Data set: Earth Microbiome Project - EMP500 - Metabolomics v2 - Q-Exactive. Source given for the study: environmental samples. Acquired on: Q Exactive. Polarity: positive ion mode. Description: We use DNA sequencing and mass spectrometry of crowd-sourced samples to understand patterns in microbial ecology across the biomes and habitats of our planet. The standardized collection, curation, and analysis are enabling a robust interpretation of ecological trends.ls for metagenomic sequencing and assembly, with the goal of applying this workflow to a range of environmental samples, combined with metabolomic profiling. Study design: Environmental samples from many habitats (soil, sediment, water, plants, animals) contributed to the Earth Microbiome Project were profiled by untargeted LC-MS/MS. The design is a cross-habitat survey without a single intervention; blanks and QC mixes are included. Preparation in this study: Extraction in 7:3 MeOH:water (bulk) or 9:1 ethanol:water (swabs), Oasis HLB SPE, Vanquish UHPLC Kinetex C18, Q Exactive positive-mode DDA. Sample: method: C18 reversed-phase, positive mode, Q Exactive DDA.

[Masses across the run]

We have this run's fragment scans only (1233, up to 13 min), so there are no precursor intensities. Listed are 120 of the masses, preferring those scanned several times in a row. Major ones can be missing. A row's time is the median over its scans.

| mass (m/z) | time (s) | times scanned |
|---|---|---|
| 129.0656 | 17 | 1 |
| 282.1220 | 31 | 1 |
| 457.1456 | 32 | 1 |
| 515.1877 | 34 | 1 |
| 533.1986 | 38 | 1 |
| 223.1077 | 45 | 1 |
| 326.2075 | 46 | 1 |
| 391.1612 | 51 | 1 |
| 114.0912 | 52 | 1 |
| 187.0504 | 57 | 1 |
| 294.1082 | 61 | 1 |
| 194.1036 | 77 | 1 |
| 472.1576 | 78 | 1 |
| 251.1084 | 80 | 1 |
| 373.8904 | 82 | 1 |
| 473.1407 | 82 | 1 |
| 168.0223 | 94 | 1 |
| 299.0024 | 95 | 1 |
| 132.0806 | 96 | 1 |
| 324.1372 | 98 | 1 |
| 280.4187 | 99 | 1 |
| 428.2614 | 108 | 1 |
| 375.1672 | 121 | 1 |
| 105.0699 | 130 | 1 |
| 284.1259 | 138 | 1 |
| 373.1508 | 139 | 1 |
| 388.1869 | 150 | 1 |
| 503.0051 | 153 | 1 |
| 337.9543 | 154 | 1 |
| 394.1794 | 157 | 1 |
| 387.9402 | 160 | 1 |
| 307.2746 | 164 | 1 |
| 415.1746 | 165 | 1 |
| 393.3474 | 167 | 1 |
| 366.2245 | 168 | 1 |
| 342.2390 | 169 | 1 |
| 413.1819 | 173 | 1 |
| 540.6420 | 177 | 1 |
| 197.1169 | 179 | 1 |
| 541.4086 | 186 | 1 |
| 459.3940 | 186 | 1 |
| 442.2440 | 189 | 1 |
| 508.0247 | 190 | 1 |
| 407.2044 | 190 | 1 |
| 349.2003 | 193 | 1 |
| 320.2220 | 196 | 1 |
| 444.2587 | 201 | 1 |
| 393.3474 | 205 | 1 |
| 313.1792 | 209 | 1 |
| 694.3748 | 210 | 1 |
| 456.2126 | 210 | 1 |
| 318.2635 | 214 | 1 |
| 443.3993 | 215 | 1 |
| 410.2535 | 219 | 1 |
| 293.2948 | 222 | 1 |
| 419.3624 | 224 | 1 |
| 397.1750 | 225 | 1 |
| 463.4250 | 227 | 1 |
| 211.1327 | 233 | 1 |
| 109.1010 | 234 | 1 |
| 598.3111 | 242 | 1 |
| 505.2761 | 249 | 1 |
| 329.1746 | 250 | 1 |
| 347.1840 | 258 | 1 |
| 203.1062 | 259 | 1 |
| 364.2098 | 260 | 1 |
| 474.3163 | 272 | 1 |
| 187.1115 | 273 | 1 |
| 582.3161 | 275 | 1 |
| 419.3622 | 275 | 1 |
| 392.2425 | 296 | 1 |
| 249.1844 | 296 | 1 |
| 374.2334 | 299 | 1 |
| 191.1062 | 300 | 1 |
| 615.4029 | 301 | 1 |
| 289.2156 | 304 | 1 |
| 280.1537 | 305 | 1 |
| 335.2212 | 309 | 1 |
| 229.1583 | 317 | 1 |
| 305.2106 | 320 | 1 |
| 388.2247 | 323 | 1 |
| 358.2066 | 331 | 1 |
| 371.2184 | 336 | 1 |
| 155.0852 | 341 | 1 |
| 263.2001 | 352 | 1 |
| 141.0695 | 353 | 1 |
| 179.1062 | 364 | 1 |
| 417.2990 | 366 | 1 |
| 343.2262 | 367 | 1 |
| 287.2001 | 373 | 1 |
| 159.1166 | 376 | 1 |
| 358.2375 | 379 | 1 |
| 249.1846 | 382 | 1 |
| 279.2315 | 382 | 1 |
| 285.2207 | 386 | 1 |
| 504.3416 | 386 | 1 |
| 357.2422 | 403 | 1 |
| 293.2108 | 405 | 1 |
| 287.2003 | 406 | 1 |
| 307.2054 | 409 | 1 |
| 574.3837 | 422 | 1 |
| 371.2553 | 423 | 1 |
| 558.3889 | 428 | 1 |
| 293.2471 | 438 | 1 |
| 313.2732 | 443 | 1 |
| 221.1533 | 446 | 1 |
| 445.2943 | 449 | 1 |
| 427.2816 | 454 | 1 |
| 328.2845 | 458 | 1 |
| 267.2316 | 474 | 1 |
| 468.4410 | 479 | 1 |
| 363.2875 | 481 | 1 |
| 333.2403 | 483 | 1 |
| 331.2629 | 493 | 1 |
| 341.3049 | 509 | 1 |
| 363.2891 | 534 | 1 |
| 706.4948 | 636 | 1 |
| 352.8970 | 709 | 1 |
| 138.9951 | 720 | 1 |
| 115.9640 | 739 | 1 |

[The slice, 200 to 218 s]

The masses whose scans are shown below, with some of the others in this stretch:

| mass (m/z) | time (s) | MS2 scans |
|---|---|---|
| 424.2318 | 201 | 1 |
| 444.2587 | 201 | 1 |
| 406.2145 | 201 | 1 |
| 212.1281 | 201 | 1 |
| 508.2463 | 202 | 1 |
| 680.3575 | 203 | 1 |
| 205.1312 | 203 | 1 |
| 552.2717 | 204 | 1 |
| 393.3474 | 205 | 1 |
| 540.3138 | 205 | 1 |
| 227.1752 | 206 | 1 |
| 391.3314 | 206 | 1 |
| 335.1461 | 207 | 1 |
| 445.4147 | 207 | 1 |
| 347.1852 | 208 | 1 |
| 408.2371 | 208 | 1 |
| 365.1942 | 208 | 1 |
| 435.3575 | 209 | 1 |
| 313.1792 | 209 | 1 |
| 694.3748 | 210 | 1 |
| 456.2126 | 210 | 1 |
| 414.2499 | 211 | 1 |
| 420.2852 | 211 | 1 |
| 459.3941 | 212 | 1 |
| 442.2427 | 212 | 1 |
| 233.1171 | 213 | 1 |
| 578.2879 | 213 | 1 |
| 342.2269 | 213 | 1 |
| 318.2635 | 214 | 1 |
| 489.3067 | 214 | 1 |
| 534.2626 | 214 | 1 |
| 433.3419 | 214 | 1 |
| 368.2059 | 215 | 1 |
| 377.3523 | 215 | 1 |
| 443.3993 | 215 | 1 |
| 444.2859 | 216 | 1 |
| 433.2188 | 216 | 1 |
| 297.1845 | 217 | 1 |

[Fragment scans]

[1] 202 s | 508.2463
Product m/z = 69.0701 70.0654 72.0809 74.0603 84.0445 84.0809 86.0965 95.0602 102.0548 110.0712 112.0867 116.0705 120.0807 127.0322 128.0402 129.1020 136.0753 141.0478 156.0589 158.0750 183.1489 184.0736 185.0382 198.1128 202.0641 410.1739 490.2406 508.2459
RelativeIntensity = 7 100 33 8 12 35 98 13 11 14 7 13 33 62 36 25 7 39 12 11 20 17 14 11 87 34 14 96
Fragments with one fitting formula: 136.0753 C8H10NO+, 129.1020 C6H13N2O+, 120.0807 C8H10N+, 116.0705 C5H10NO2+, 112.0867 C5H10N3+, 110.0712 C5H8N3+, 102.0548 C4H8NO2+, 95.0602 C5H7N2+, 86.0965 C5H12N+, 84.0809 C5H10N+, 84.0445 C4H6NO+, 74.0603 C3H8NO+, 72.0809 C4H10N+, 70.0654 C4H8N+, 69.0701 C5H9+. Commonly read as 120.0807 (phenylalanine immonium), 84.0809 (lysine or pipecolate immonium), 70.0654 (proline immonium), though other structures fit.

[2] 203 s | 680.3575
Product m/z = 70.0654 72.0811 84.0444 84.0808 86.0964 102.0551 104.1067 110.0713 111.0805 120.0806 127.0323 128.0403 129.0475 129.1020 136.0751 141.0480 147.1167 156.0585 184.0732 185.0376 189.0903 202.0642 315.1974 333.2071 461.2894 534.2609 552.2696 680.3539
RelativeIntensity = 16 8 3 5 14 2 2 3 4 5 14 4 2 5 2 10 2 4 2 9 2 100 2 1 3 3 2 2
Fragments with one fitting formula: 86.0964 C5H12N+, 84.0808 C5H10N+, 72.0811 C4H10N+, 70.0654 C4H8N+. Commonly read as 70.0654 (proline immonium), though other structures fit.

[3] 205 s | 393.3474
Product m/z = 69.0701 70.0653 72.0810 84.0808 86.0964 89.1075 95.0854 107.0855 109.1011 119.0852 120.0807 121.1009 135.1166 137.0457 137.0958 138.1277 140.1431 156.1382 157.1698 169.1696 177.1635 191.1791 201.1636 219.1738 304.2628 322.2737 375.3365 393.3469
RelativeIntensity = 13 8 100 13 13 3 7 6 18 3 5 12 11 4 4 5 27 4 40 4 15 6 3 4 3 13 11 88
Ion formula C24H45N2O2+; adduct and structure open. Confidence 0.99.
Annotated peaks:
  m/z 69.0701 C5H9+
  m/z 70.0653 C4H8N+
  m/z 72.0810 C4H10N+
  m/z 84.0808 C5H10N+
  m/z 86.0964 C5H12N+
  m/z 95.0854 C7H11+
  m/z 107.0855 C8H11+
  m/z 109.1011 C8H13+
  m/z 120.0807 C8H10N+
  m/z 121.1009 C9H13+
  m/z 135.1166 C10H15+
  m/z 137.0958 C9H13O+
  m/z 138.1277 C9H16N+
  m/z 140.1431 C9H18N+
  m/z 156.1382 C9H18NO+
  m/z 157.1698 C9H21N2+
  m/z 169.1696 C10H21N2+
  m/z 177.1635 C13H21+
  m/z 191.1791 C14H23+
  m/z 219.1738 C15H23O+ (loss of C9H22N2O)
  m/z 322.2737 C20H36NO2+ (loss of C4H9N)
  m/z 375.3365 C24H43N2O+ (loss of H2O)
  m/z 393.3469 C24H45N2O2+ (precursor)

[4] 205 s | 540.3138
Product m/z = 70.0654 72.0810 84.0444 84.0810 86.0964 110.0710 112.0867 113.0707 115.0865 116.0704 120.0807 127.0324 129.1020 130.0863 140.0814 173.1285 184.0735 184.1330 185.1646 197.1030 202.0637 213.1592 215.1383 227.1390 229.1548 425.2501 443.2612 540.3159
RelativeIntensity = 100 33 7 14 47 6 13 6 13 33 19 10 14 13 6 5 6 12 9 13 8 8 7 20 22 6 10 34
Fragments with one fitting formula: 173.1285 C8H17N2O2+, 140.0814 C6H10N3O+, 130.0863 C6H12NO2+, 129.1020 C6H13N2O+, 120.0807 C8H10N+, 116.0704 C5H10NO2+, 115.0865 C5H11N2O+, 113.0707 C5H9N2O+, 112.0867 C5H10N3+, 110.0710 C5H8N3+, 86.0964 C5H12N+, 84.0810 C5H10N+, 84.0444 C4H6NO+, 72.0810 C4H10N+, 70.0654 C4H8N+. Commonly read as 120.0807 (phenylalanine immonium), 70.0654 (proline immonium), though other structures fit.

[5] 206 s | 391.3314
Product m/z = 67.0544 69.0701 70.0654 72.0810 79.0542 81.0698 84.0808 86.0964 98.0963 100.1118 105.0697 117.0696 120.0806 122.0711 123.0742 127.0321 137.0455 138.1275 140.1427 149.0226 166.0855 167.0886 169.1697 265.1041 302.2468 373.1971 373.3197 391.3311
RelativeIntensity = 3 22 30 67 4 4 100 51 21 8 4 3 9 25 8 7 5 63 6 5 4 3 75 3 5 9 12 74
Ion formula C24H43N2O2+; adduct and structure open. Confidence 0.97.
Annotated peaks:
  m/z 69.0701 C5H9+
  m/z 70.0654 C4H8N+
  m/z 72.0810 C4H10N+
  m/z 84.0808 C5H10N+
  m/z 86.0964 C5H12N+
  m/z 98.0963 C6H12N+
  m/z 100.1118 C6H14N+
  m/z 120.0806 C8H10N+
  m/z 138.1275 C9H16N+
  m/z 140.1427 C9H18N+
  m/z 169.1697 C10H21N2+
  m/z 302.2468 C20H32NO+ (loss of C4H11NO)
  m/z 373.3197 C24H41N2O+ (loss of H2O)
  m/z 391.3311 C24H43N2O2+ (precursor)

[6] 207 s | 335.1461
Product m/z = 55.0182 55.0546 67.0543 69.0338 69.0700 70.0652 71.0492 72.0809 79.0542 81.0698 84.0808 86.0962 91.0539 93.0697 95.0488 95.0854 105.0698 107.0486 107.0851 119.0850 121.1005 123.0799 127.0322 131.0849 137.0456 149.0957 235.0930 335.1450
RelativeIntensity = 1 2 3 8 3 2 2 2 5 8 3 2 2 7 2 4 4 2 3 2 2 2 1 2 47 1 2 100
Best ion formula, uncertain: C16H24NaO6+. This ion alone may not settle the call.

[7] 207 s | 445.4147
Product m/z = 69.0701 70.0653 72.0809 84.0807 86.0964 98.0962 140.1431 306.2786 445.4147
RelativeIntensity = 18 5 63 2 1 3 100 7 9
Tentatively CC(C)=CCNCCCCN(CC=C(C)C)CC1C(C)=CCC2C(C)(C)C(O)CCC12C (C29H52N2O, [M+H]+). Confidence 0.58.
Annotated peaks:
  m/z 69.0701 C5H9+
  m/z 70.0653 C4H8N+
  m/z 72.0809 C4H10N+
  m/z 140.1431 C9H18N+
  m/z 306.2786 C20H36NO+ (loss of C9H17N)
  m/z 445.4147 C29H53N2O+ (precursor)
Chance of each structure for C29H52N2O [M+H]+:
  CC(C)=CCNCCCCN(CC=C(C)C)CC1C(C)=CCC2C(C)(C)C(O)CCC12C: 0.58
  something else: 0.42

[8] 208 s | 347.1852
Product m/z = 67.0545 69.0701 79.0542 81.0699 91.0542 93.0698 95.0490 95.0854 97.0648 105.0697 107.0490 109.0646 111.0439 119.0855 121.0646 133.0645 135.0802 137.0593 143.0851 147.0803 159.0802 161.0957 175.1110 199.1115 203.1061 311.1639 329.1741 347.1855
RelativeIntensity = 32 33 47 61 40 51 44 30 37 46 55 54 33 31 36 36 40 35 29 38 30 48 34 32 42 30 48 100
Ion formula C20H27O5+; adduct and structure open. Confidence 1.00.
Annotated peaks:
  m/z 67.0545 C5H7+
  m/z 69.0701 C5H9+
  m/z 79.0542 C6H7+
  m/z 81.0699 C6H9+
  m/z 91.0542 C7H7+
  m/z 93.0698 C7H9+
  m/z 95.0490 C6H7O+
  m/z 95.0854 C7H11+
  m/z 97.0648 C6H9O+
  m/z 105.0697 C8H9+
  m/z 107.0490 C7H7O+
  m/z 109.0646 C7H9O+
  m/z 111.0439 C6H7O2+
  m/z 119.0855 C9H11+
  m/z 121.0646 C8H9O+
  m/z 133.0645 C9H9O+
  m/z 135.0802 C9H11O+
  m/z 137.0593 C8H9O2+
  m/z 143.0851 C11H11+
  m/z 147.0803 C10H11O+
  m/z 159.0802 C11H11O+ (loss of C9H16O4)
  m/z 161.0957 C11H13O+ (loss of C9H14O4)
  m/z 175.1110 C12H15O+ (loss of C8H12O4)
  m/z 199.1115 C14H15O+ (loss of C6H12O4)
  m/z 203.1061 C13H15O2+ (loss of C7H12O3)
  m/z 311.1639 C20H23O3+ (loss of 2 H2O)
  m/z 329.1741 C20H25O4+ (loss of H2O)
  m/z 347.1855 C20H27O5+ (precursor)

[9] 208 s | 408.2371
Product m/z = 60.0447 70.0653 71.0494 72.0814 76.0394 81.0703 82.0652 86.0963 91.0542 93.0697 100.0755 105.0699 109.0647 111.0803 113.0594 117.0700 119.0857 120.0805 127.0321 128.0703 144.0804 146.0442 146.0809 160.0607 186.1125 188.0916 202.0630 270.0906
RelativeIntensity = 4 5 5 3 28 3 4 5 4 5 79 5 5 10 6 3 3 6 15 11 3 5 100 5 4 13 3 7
Best ion formula, uncertain: C22H34NO6+. Confidence 0.53.
Annotated peaks:
  m/z 70.0653 C4H8N+
  m/z 71.0494 C4H7O+
  m/z 76.0394 C2H6NO2+
  m/z 82.0652 C5H8N+
  m/z 86.0963 C5H12N+
  m/z 91.0542 C7H7+
  m/z 93.0697 C7H9+
  m/z 100.0755 C5H10NO+
  m/z 105.0699 C8H9+
  m/z 109.0647 C7H9O+
  m/z 111.0803 C7H11O+
  m/z 113.0594 C6H9O2+
  m/z 120.0805 C8H10N+
  m/z 128.0703 C6H10NO2+
  m/z 146.0442 C5H8NO4+
  m/z 146.0809 C6H12NO3+
  m/z 160.0607 C6H10NO4+
  m/z 186.1125 C9H16NO3+
  m/z 188.0916 C8H14NO4+

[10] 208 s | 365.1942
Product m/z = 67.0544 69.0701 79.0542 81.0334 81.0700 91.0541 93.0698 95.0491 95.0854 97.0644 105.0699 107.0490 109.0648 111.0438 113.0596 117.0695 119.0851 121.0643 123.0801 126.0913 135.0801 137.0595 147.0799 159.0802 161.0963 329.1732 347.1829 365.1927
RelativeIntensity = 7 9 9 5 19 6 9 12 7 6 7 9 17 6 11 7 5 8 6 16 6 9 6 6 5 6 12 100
Precursor loses H2O to 347.1829, 2 H2O to 329.1732. Fragments with one fitting formula: 147.0799 C10H11O+, 135.0801 C9H11O+, 126.0913 C7H12NO+, 123.0801 C8H11O+, 121.0643 C8H9O+, 119.0851 C9H11+, 117.0695 C9H9+, 113.0596 C6H9O2+, 111.0438 C6H7O2+, 109.0648 C7H9O+, 107.0490 C7H7O+, 105.0699 C8H9+, 97.0644 C6H9O+, 95.0854 C7H11+, 95.0491 C6H7O+, 93.0698 C7H9+, 91.0541 C7H7+, 81.0700 C6H9+, 81.0334 C5H5O+, 79.0542 C6H7+, 69.0701 C5H9+, 67.0544 C5H7+. Commonly read as 91.0541 (benzyl or tropylium), though other structures fit. Formula candidates: C19H26N4NaO2+, score 0.10.

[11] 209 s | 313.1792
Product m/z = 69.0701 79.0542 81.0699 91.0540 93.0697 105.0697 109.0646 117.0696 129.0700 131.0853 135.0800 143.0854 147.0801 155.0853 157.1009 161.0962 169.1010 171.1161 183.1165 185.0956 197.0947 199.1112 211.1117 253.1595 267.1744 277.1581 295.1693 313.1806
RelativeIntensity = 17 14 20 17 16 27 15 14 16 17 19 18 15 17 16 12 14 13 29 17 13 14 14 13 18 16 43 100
Precursor loses H2O to 295.1693, 2 H2O to 277.1581, CH2O2 to 267.1744. Fragments with one fitting formula: 171.1161 C13H15+, 169.1010 C13H13+, 157.1009 C12H13+, 155.0853 C12H11+, 143.0854 C11H11+, 135.0800 C9H11O+, 129.0700 C10H9+, 117.0696 C9H9+, 109.0646 C7H9O+, 105.0697 C8H9+, 93.0697 C7H9+, 91.0540 C7H7+, 81.0699 C6H9+, 79.0542 C6H7+, 69.0701 C5H9+. Commonly read as 91.0540 (benzyl or tropylium), though other structures fit.

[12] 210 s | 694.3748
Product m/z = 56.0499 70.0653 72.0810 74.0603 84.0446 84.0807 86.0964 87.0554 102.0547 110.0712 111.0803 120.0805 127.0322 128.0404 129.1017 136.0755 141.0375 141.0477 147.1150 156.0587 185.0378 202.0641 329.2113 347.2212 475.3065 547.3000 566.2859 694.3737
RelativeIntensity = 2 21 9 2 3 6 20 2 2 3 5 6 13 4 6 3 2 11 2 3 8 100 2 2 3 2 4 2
Fragments with one fitting formula: 129.1017 C6H13N2O+, 120.0805 C8H10N+, 86.0964 C5H12N+, 84.0807 C5H10N+, 72.0810 C4H10N+, 70.0653 C4H8N+. Commonly read as 86.0964 (leucine or isoleucine immonium), 70.0653 (proline immonium), though other structures fit.

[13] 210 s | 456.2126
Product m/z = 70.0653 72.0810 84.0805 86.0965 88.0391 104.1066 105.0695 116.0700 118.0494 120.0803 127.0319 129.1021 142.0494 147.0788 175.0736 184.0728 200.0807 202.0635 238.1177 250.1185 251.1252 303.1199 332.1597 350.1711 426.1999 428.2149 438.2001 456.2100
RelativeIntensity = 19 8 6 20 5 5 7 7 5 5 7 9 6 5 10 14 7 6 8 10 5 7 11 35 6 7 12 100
Fragments with one fitting formula: 142.0494 C6H8NO3+, 129.1021 C6H13N2O+, 120.0803 C8H10N+, 118.0494 C4H8NO3+, 116.0700 C5H10NO2+, 105.0695 C8H9+, 104.1066 C5H14NO+, 88.0391 C3H6NO2+, 86.0965 C5H12N+, 84.0805 C5H10N+, 72.0810 C4H10N+, 70.0653 C4H8N+. Commonly read as 120.0803 (phenylalanine immonium), 84.0805 (lysine or pipecolate immonium), 70.0653 (proline immonium), though other structures fit.

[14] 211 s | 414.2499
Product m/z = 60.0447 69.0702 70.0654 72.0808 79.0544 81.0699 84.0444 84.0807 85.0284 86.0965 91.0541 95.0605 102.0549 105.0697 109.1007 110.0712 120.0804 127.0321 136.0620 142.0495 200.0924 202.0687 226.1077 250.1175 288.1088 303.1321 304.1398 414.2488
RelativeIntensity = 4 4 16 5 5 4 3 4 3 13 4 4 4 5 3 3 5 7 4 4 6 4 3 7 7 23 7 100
Fragments with one fitting formula: 142.0495 C6H8NO3+, 136.0620 C5H6N5+, 120.0804 C8H10N+, 110.0712 C5H8N3+, 109.1007 C8H13+, 105.0697 C8H9+, 102.0549 C4H8NO2+, 95.0605 C5H7N2+, 91.0541 C7H7+, 86.0965 C5H12N+, 85.0284 C4H5O2+, 84.0807 C5H10N+, 84.0444 C4H6NO+, 81.0699 C6H9+, 79.0544 C6H7+, 72.0808 C4H10N+, 70.0654 C4H8N+, 69.0702 C5H9+, 60.0447 C2H6NO+. Commonly read as 136.0620 (protonated adenine), 120.0804 (phenylalanine immonium), 91.0541 (benzyl or tropylium), though other structures fit. Formula candidates: C22H32N5O3+, score 0.23.

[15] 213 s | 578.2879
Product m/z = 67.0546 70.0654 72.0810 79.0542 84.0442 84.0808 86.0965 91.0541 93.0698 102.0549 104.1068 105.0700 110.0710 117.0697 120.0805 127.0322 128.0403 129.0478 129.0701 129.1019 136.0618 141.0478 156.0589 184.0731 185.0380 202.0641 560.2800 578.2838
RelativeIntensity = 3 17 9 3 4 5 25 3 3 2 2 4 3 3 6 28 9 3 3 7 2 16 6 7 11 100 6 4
Fragments with one fitting formula: 129.1019 C6H13N2O+, 120.0805 C8H10N+, 86.0965 C5H12N+, 84.0808 C5H10N+, 72.0810 C4H10N+, 70.0654 C4H8N+. Commonly read as 70.0654 (proline immonium), though other structures fit. Formula candidates: C29H44N3O7S+, score 0.21.

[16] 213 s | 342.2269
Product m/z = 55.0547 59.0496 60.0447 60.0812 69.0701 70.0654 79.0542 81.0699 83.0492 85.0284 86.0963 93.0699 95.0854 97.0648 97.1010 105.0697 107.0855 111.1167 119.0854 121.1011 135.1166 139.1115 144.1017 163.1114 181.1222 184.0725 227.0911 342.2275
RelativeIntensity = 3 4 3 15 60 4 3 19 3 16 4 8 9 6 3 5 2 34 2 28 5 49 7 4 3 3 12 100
Ion formula C18H32NO5+; adduct and structure open. Confidence 0.93.
Annotated peaks:
  m/z 55.0547 C4H7+
  m/z 59.0496 C3H7O+
  m/z 60.0447 C2H6NO+
  m/z 60.0812 C3H10N+
  m/z 69.0701 C5H9+
  m/z 70.0654 C4H8N+
  m/z 79.0542 C6H7+
  m/z 81.0699 C6H9+
  m/z 83.0492 C5H7O+
  m/z 85.0284 C4H5O2+
  m/z 86.0963 C5H12N+
  m/z 93.0699 C7H9+
  m/z 95.0854 C7H11+
  m/z 97.0648 C6H9O+
  m/z 97.1010 C7H13+
  m/z 105.0697 C8H9+
  m/z 107.0855 C8H11+
  m/z 111.1167 C8H15+
  m/z 121.1011 C9H13+
  m/z 135.1166 C10H15+
  m/z 139.1115 C9H15O+
  m/z 144.1017 C7H14NO2+ (loss of C11H18O3)
  m/z 163.1114 C11H15O+ (loss of C7H17NO4)
  m/z 181.1222 C11H17O2+ (loss of C7H15NO3)
  m/z 227.0911 C11H15O5+ (loss of C7H17N)
  m/z 342.2275 C18H32NO5+ (precursor)

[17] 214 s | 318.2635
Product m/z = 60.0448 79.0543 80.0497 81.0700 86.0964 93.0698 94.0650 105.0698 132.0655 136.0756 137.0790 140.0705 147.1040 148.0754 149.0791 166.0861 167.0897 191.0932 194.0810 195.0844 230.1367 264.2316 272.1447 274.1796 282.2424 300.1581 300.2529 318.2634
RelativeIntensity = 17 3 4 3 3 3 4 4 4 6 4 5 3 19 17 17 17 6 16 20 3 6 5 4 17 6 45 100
Best ion formula, uncertain: C17H36NO4+.

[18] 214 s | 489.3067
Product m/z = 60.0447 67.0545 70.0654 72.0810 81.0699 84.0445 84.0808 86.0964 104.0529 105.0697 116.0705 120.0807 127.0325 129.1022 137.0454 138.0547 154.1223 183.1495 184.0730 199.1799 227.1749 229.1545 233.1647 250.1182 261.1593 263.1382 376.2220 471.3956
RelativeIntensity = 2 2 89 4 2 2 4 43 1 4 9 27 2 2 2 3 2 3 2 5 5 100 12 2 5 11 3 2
Ion formula C26H41N4O5+; adduct and structure open. Confidence 0.91. Class: Polypeptides.
Annotated peaks:
  m/z 70.0654 C4H8N+
  m/z 86.0964 C5H12N+
  m/z 116.0705 C5H10NO2+
  m/z 120.0807 C8H10N+
  m/z 199.1799 C11H23N2O+
  m/z 227.1749 C12H23N2O2+
  m/z 229.1545 C11H21N2O3+
  m/z 233.1647 C14H21N2O+
  m/z 261.1593 C15H21N2O2+
  m/z 263.1382 C14H19N2O3+

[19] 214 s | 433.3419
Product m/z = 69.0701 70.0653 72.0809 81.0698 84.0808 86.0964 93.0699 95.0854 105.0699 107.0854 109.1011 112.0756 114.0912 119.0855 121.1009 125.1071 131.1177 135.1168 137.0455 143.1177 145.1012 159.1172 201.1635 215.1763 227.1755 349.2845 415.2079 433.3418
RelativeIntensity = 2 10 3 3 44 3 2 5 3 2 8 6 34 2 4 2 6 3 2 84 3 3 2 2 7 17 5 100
Best ion formula, uncertain: C26H45N2O3+. Confidence 0.64.
Annotated peaks:
  m/z 70.0653 C4H8N+
  m/z 84.0808 C5H10N+
  m/z 86.0964 C5H12N+
  m/z 95.0854 C7H11+
  m/z 109.1011 C8H13+
  m/z 112.0756 C6H10NO+
  m/z 114.0912 C6H12NO+
  m/z 121.1009 C9H13+
  m/z 131.1177 C6H15N2O+
  m/z 143.1177 C7H15N2O+
  m/z 227.1755 C12H23N2O2+
  m/z 349.2845 C21H37N2O2+ (loss of C5H8O)
  m/z 433.3418 C26H45N2O3+ (precursor)

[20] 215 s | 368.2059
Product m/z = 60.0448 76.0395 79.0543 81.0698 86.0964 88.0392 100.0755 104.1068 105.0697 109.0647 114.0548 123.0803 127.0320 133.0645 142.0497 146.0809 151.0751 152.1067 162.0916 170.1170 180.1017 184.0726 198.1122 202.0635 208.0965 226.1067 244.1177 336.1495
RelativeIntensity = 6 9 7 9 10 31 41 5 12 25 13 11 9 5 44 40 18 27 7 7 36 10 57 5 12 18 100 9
Ion formula C19H30NO6+; adduct and structure open. Confidence 0.98.
Annotated peaks:
  m/z 60.0448 C2H6NO+
  m/z 76.0395 C2H6NO2+
  m/z 79.0543 C6H7+
  m/z 81.0698 C6H9+
  m/z 86.0964 C5H12N+
  m/z 88.0392 C3H6NO2+
  m/z 100.0755 C5H10NO+
  m/z 104.1068 C5H14NO+
  m/z 105.0697 C8H9+
  m/z 109.0647 C7H9O+
  m/z 114.0548 C5H8NO2+
  m/z 123.0803 C8H11O+
  m/z 133.0645 C9H9O+
  m/z 142.0497 C6H8NO3+
  m/z 146.0809 C6H12NO3+
  m/z 151.0751 C9H11O2+
  m/z 152.1067 C9H14NO+
  m/z 162.0916 C10H12NO+
  m/z 170.1170 C9H16NO2+ (loss of C10H14O4)
  m/z 180.1017 C10H14NO2+ (loss of C9H16O4)
  m/z 198.1122 C10H16NO3+ (loss of C9H14O3)
  m/z 208.0965 C11H14NO3+ (loss of C8H16O3)
  m/z 226.1067 C11H16NO4+ (loss of C8H14O2)
  m/z 244.1177 C11H18NO5+ (loss of C8H12O)

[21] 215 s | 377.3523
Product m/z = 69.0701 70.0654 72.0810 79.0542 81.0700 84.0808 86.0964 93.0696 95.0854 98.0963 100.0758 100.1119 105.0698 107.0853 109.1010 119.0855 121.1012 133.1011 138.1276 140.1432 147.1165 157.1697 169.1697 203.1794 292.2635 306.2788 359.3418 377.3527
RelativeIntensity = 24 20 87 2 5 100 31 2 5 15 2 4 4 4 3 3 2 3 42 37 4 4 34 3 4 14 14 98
C24H45N2O+; most likely C24H44N2O as [M+H]+. No structure assigned. Confidence 0.89.
Annotated peaks:
  m/z 69.0701 C5H9+
  m/z 70.0654 C4H8N+
  m/z 72.0810 C4H10N+
  m/z 81.0700 C6H9+
  m/z 84.0808 C5H10N+
  m/z 86.0964 C5H12N+
  m/z 95.0854 C7H11+
  m/z 98.0963 C6H12N+
  m/z 100.1119 C6H14N+
  m/z 138.1276 C9H16N+
  m/z 140.1432 C9H18N+
  m/z 169.1697 C10H21N2+
  m/z 306.2788 C20H36NO+ (loss of C4H9N)
  m/z 359.3418 C24H43N2+ (loss of H2O)
  m/z 377.3527 C24H45N2O+ (precursor)

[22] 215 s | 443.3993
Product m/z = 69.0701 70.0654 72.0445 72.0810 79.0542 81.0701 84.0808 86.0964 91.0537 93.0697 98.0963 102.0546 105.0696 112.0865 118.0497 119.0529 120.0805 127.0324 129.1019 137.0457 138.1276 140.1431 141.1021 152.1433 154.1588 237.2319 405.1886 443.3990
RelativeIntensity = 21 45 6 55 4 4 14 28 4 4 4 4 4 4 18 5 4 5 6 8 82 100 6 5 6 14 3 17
C29H51N2O+; most likely C29H50N2O as [M+H]+. No structure assigned. Confidence 0.86.
Annotated peaks:
  m/z 69.0701 C5H9+
  m/z 70.0654 C4H8N+
  m/z 72.0445 C3H6NO+
  m/z 72.0810 C4H10N+
  m/z 81.0701 C6H9+
  m/z 84.0808 C5H10N+
  m/z 86.0964 C5H12N+
  m/z 120.0805 C8H10N+
  m/z 129.1019 C6H13N2O+
  m/z 138.1276 C9H16N+
  m/z 140.1431 C9H18N+
  m/z 141.1021 C7H13N2O+
  m/z 152.1433 C10H18N+
  m/z 154.1588 C10H20N+
  m/z 237.2319 C15H29N2+
  m/z 443.3990 C29H51N2O+ (precursor)
Chance of each structure for C29H50N2O [M+H]+:
  CC(C)=CCNCCCCN(CC=C(C)C)CC1C(C)=CCC2C(C)(C)C(=O)CCC12C: 0.52
  something else: 0.48

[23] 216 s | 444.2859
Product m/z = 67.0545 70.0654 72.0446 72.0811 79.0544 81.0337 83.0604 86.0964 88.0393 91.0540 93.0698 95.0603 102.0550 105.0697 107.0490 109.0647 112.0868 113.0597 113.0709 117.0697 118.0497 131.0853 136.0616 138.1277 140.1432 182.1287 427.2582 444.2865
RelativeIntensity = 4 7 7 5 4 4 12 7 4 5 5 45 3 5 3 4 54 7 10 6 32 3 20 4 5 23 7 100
Precursor loses NH3 to 427.2582. Formula candidates: C25H38N3O4+, score 0.82. The first would be C25H37N3O4 as [M+H]+. Assuming C25H38N3O4+: peaks explained: 427.2582 C25H35N2O4+, 182.1287 C9H16N3O+, 140.1432 C9H18N+, 138.1277 C9H16N+, 118.0497 C4H8NO3+, 117.0697 C9H9+, 113.0709 C5H9N2O+, 113.0597 C6H9O2+, 112.0868 C5H10N3+, 109.0647 C7H9O+, 107.0490 C7H7O+, 105.0697 C8H9+, 102.0550 C4H8NO2+, 95.0603 C5H7N2+, 93.0698 C7H9+, 91.0540 C7H7+, 88.0393 C3H6NO2+, 86.0964 C5H12N+, 83.0604 C4H7N2+, 81.0337 C5H5O+, 79.0544 C6H7+, 72.0811 C4H10N+, 72.0446 C3H6NO+, 70.0654 C4H8N+, 67.0545 C5H7+.

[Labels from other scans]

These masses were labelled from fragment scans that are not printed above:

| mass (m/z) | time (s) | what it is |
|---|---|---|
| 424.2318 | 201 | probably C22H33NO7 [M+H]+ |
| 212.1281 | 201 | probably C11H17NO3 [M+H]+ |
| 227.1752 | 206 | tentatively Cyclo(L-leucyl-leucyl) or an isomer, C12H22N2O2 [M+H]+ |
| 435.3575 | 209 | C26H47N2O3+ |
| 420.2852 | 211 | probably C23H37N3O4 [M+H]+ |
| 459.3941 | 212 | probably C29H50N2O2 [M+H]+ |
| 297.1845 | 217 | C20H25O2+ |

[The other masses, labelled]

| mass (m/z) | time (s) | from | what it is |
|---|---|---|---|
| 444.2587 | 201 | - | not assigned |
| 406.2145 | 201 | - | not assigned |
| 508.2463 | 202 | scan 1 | not assigned |
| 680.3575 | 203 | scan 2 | not assigned |
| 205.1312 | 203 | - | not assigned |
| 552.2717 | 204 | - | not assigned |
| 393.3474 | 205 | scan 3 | C24H45N2O2+ |
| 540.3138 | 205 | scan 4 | not assigned |
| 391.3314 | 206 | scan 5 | C24H43N2O2+ |
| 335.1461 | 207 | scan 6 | tentatively C16H24NaO6+ |
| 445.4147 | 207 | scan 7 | tentatively CC(C)=CCNCCCCN(CC=C(C)C)CC1C(C)=CCC2C(C)(C)C(O)CCC12C, C29H52N2O [M+H]+ |
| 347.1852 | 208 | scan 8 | C20H27O5+ |
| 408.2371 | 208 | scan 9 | tentatively C22H34NO6+ |
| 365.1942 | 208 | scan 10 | not assigned |
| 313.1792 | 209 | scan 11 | not assigned |
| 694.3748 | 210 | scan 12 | not assigned |
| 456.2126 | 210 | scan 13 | not assigned |
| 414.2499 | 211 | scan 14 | not assigned |
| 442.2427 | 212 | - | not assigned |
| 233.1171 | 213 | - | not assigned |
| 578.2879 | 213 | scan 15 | not assigned |
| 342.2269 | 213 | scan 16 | C18H32NO5+ |
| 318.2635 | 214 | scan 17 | tentatively C17H36NO4+ |
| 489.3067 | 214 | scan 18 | C26H41N4O5+ |
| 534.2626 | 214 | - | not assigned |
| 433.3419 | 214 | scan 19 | tentatively C26H45N2O3+ |
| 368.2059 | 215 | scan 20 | C19H30NO6+ |
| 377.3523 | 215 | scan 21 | probably C24H44N2O [M+H]+ |
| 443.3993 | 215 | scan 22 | probably C29H50N2O [M+H]+ |
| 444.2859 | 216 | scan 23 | not assigned |
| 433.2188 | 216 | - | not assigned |